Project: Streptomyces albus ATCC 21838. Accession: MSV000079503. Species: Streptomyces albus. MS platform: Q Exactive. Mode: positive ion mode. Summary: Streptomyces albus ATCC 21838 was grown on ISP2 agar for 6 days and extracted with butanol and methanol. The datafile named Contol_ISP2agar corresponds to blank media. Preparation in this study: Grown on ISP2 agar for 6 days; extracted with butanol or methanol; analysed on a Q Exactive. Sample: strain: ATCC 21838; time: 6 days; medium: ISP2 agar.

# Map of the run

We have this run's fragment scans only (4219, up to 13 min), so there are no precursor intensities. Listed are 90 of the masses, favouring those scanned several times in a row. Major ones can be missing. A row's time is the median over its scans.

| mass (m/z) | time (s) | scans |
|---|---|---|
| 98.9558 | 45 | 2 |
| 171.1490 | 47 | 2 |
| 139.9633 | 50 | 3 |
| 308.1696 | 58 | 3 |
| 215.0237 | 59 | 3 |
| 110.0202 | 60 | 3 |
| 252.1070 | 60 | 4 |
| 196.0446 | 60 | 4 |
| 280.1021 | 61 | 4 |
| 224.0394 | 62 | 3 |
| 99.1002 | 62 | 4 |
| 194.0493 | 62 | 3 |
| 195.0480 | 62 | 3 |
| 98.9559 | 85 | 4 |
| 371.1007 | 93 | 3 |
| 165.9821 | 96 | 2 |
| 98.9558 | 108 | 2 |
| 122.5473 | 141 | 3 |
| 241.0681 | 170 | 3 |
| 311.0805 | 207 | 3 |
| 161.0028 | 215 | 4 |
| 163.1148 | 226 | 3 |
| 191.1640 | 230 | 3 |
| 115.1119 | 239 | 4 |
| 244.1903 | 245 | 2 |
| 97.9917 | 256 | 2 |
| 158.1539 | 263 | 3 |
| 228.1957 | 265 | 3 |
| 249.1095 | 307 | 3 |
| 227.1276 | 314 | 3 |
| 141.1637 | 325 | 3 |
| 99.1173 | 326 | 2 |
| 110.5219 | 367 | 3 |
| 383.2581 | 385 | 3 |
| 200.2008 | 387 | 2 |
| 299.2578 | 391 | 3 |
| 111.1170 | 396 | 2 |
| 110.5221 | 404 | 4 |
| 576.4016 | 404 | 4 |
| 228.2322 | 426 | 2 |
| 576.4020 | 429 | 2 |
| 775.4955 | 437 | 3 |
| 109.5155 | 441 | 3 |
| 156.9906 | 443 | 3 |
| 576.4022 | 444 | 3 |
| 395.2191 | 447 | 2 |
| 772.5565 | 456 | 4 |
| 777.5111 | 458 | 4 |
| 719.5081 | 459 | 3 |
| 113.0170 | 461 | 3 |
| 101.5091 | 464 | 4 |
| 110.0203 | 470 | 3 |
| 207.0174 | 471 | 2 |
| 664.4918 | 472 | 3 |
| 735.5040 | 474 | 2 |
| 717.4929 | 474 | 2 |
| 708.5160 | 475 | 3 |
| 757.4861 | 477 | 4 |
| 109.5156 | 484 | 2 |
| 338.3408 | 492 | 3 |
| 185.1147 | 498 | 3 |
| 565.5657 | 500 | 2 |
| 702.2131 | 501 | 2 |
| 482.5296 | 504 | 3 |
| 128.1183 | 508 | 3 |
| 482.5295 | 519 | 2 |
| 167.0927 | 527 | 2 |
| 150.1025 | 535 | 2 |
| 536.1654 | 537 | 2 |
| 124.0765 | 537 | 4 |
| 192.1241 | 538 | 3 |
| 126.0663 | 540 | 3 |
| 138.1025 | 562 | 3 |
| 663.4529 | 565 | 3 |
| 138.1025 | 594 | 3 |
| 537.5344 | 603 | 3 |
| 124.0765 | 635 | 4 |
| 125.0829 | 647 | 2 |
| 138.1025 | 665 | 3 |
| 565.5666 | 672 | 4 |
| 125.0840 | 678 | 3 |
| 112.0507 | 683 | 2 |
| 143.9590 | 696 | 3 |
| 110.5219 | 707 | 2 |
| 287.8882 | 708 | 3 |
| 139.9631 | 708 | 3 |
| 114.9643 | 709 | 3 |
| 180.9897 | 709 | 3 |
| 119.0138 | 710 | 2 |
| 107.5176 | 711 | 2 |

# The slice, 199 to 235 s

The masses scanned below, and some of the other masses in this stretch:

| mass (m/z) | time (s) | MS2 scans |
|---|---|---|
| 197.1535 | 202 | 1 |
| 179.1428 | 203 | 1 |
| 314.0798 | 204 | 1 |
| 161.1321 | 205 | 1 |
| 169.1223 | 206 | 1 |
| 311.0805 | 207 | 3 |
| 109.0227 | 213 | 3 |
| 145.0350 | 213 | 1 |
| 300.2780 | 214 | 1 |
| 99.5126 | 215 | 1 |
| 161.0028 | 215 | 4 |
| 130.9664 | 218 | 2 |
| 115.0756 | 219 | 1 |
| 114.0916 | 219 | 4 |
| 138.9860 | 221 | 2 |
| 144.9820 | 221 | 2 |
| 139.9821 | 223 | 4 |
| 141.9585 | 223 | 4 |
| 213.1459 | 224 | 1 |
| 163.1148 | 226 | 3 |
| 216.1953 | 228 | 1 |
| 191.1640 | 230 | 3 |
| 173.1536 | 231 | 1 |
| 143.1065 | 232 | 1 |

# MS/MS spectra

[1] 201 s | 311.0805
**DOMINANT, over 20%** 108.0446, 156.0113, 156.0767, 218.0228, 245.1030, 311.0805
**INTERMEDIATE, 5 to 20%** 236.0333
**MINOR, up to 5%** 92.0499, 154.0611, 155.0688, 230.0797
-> C12H14N4O4S, seen as [M+H]+. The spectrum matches Sulfadimethoxine, COc1cc(NS(=O)(=O)c2ccc(N)cc2)nc(OC)n1 (MSI level 2).
Peaks: 92.0499 C6H6N+ (*c1ccc(N)cc1); 108.0446 C6H6NO+; 156.0113 C6H6NO2S+ (*S(=O)(=O)c1ccc(N)cc1); 156.0767 C6H10N3O2+ (*Nc1cc(OC)nc(OC)n1); 218.0228 C6H8N3O4S+ (*S(=O)(=O)Nc1cc(OC)nc(OC)n1); 245.1030 C12H13N4O2+ (H2O2S lost); 311.0805 precursor

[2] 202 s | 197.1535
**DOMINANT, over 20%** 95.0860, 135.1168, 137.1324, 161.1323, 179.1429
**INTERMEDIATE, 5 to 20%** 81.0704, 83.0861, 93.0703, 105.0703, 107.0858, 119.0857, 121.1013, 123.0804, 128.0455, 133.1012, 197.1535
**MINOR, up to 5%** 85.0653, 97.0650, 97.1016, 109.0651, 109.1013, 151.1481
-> Level 3: related to the [M+H-H2O]+ ion of 10-Hydroxydecanoic acid, O=C(O)CCCCCCCCCO, with +C2H2 (+26.0157 Da). Ion formula C12H21O2+. Reads as C2H2 more (two carbons and a double bond). The link is tentative.
Peaks: 81.0704 C6H9+ (C6H12O2 lost); 83.0861 C6H11+ (C6H10O2 lost); 85.0653 C5H9O+ (C7H12O lost); 93.0703 C7H9+ (C5H12O2 lost); 95.0860 C7H11+ (C5H10O2 lost); 97.0650 C6H9O+ (C6H12O lost); 97.1016 C7H13+ (C5H8O2 lost); 105.0703 C8H9+; 107.0858 C8H11+ (C4H10O2 lost); 109.0651 C7H9O+ (C5H12O lost); 109.1013 C8H13+ (C4H8O2 lost); 119.0857 C9H11+; 121.1013 C9H13+ (C3H8O2 lost); 123.0804 C8H11O+ (C4H10O lost); 133.1012 C10H13+; 135.1168 C10H15+ (C2H6O2 lost); 137.1324 C10H17+ (C2H4O2 lost); 161.1323 C12H17+ (2 H2O lost); 179.1429 C12H19O+ (H2O lost); 197.1535 precursor

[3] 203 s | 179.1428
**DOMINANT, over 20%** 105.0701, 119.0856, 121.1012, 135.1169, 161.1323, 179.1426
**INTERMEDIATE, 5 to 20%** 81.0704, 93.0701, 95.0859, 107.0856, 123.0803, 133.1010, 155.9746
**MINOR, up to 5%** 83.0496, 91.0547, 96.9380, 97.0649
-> The ion is C12H19O+.
Peaks: 81.0704 C6H9+ (C6H10O lost); 93.0701 C7H9+ (C5H10O lost); 95.0859 C7H11+ (C5H8O lost); 105.0701 C8H9+ (C4H10O lost); 107.0856 C8H11+ (C4H8O lost); 119.0856 C9H11+ (C3H8O lost); 121.1012 C9H13+ (C3H6O lost); 123.0803 C8H11O+ (C4H8 lost); 133.1010 C10H13+ (C2H6O lost); 135.1169 C10H15+ (C2H4O lost); 161.1323 C12H17+ (H2O lost); 179.1426 precursor

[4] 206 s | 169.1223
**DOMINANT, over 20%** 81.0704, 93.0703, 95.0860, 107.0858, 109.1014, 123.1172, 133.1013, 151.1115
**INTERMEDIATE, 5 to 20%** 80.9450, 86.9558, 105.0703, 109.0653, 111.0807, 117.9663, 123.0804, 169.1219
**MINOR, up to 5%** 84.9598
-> C10H17O2+; most likely C10H16O2 as [M+H]+. No structure assigned.
Peaks: 81.0704 C6H9+ (C4H8O2 lost); 93.0703 C7H9+ (C3H8O2 lost); 95.0860 C7H11+ (C3H6O2 lost); 105.0703 C8H9+; 107.0858 C8H11+ (C2H6O2 lost); 109.0653 C7H9O+ (C3H8O lost); 109.1014 C8H13+ (C2H4O2 lost); 111.0807 C7H11O+ (C3H6O lost); 123.0804 C8H11O+ (C2H6O lost); 123.1172 C9H15+ (CH2O2 lost); 133.1013 C10H13+ (2 H2O lost); 151.1115 C10H15O+ (H2O lost); 169.1219 precursor

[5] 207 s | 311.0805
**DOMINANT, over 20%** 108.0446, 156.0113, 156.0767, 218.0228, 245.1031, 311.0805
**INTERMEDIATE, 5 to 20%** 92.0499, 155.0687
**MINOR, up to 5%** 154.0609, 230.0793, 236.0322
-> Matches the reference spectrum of Sulfadimethoxine. Formula C12H14N4O4S, ion [M+H]+, structure COc1cc(NS(=O)(=O)c2ccc(N)cc2)nc(OC)n1.
Peaks: 92.0499 C6H6N+ (*c1ccc(N)cc1); 108.0446 C6H6NO+; 156.0113 C6H6NO2S+ (*S(=O)(=O)c1ccc(N)cc1); 156.0767 C6H10N3O2+ (*Nc1cc(OC)nc(OC)n1); 218.0228 C6H8N3O4S+ (*S(=O)(=O)Nc1cc(OC)nc(OC)n1); 245.1031 C12H13N4O2+ (H2O2S lost); 311.0805 precursor

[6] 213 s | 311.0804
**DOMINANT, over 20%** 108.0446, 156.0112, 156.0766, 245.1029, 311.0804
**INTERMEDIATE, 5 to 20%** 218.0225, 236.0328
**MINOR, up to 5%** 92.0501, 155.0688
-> Level 2: Sulfadimethoxine | C12H14N4O4S | [M+H]+ | COc1cc(NS(=O)(=O)c2ccc(N)cc2)nc(OC)n1.
Peaks: 92.0501 C6H6N+ (*c1ccc(N)cc1); 108.0446 C6H6NO+; 156.0112 C6H6NO2S+ (*S(=O)(=O)c1ccc(N)cc1); 156.0766 C6H10N3O2+ (*Nc1cc(OC)nc(OC)n1); 218.0225 C6H8N3O4S+ (*S(=O)(=O)Nc1cc(OC)nc(OC)n1); 245.1029 C12H13N4O2+ (H2O2S lost); 311.0804 precursor

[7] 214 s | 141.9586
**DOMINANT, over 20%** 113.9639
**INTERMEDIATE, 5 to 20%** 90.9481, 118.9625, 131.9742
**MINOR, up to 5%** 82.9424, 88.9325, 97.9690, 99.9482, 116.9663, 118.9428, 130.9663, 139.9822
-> Reads as inorganic or metal-containing ion.

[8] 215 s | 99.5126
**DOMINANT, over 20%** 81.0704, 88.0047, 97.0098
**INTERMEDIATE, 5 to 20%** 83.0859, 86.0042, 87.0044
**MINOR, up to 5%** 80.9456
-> Unassigned.

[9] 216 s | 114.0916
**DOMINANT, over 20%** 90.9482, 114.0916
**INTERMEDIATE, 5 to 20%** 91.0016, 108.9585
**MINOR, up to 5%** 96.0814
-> The ion is C6H12NO+.

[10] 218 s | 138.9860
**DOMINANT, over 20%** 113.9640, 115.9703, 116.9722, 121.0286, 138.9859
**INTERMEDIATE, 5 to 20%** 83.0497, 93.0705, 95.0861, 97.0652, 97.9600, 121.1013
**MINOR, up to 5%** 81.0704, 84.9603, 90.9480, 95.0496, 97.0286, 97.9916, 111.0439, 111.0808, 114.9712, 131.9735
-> No confident match or formula.

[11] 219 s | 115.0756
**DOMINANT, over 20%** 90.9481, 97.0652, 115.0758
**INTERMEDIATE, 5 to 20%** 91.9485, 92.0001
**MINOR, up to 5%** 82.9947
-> C6H11O2+; most likely C6H10O2 as [M+H]+. No structure assigned.
Structure candidates for C6H10O2 [M+H]+, most likely first: 2-Hexenoic acid, CCCC=CC(=O)O: 13%; Hexane-2,5-dione, CC(=O)CCC(C)=O: 7%; 4-Methyl-2-pentenoic acid, CC(C)C=CC(=O)O: 4%; 5-Hexanolide, CC1CCCC(=O)O1: 4%; Cyclopentanecarboxylic acid, O=C(O)C1CCCC1: 3%; not listed: 69%
Peaks: 97.0652 C6H9O+ (H2O lost); 115.0758 precursor

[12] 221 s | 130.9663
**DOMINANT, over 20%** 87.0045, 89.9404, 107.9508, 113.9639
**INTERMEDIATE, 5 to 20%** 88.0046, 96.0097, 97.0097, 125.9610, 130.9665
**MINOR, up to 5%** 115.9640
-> Reads as inorganic or metal-containing ion.

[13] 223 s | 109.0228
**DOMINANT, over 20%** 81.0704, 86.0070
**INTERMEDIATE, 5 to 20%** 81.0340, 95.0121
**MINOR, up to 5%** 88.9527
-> Unassigned.

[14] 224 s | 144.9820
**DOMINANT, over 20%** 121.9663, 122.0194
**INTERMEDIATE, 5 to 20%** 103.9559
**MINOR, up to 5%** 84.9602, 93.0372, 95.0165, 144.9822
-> Reads as inorganic or metal-containing ion.

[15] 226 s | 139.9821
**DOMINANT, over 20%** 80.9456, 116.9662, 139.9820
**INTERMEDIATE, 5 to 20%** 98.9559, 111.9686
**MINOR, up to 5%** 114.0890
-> Reads as inorganic or metal-containing ion.

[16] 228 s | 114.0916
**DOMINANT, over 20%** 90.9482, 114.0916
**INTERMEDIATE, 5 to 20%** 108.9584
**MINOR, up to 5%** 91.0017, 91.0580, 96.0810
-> The ion is C6H12NO+.

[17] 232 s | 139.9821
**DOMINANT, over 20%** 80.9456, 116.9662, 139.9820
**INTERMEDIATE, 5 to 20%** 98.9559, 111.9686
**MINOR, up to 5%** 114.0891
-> Reads as inorganic or metal-containing ion.

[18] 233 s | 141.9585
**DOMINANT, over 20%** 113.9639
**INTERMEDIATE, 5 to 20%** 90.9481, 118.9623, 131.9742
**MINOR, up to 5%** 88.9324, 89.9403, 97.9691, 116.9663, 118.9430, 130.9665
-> Reads as inorganic or metal-containing ion.

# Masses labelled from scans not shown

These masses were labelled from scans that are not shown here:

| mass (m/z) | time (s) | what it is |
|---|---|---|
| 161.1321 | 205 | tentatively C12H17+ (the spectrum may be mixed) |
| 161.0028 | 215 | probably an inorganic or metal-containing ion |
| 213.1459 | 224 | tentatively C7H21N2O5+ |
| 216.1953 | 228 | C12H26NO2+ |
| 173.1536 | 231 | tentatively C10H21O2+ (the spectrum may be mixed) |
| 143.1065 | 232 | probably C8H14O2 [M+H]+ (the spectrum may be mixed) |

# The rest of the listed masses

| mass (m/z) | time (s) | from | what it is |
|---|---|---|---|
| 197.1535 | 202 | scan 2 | C12H21O2+ |
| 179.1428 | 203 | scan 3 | C12H19O+ |
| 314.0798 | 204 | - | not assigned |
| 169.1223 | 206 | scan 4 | probably C10H16O2 [M+H]+ |
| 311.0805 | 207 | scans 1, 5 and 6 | putatively Sulfadimethoxine, C12H14N4O4S [M+H]+, often an added standard |
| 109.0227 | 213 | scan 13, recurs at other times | not assigned (perhaps background, or a peak's tail) |
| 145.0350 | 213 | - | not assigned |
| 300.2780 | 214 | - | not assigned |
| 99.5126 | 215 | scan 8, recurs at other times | not assigned (perhaps background, or a peak's tail) |
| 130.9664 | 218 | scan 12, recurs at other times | probably an inorganic or metal-containing ion (perhaps background, or a peak's tail) |
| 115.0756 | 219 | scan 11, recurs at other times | probably C6H10O2 [M+H]+ (perhaps background, or a peak's tail) |
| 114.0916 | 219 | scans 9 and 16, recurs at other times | probably C6H12NO+ (perhaps background, or a peak's tail) |
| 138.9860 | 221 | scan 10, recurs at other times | not assigned (perhaps background, or a peak's tail) |
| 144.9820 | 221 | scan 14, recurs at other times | probably an inorganic or metal-containing ion (perhaps background, or a peak's tail) |
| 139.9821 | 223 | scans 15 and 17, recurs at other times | probably an inorganic or metal-containing ion (perhaps background, or a peak's tail) |
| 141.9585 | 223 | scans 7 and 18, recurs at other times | probably an inorganic or metal-containing ion (perhaps background, or a peak's tail) |
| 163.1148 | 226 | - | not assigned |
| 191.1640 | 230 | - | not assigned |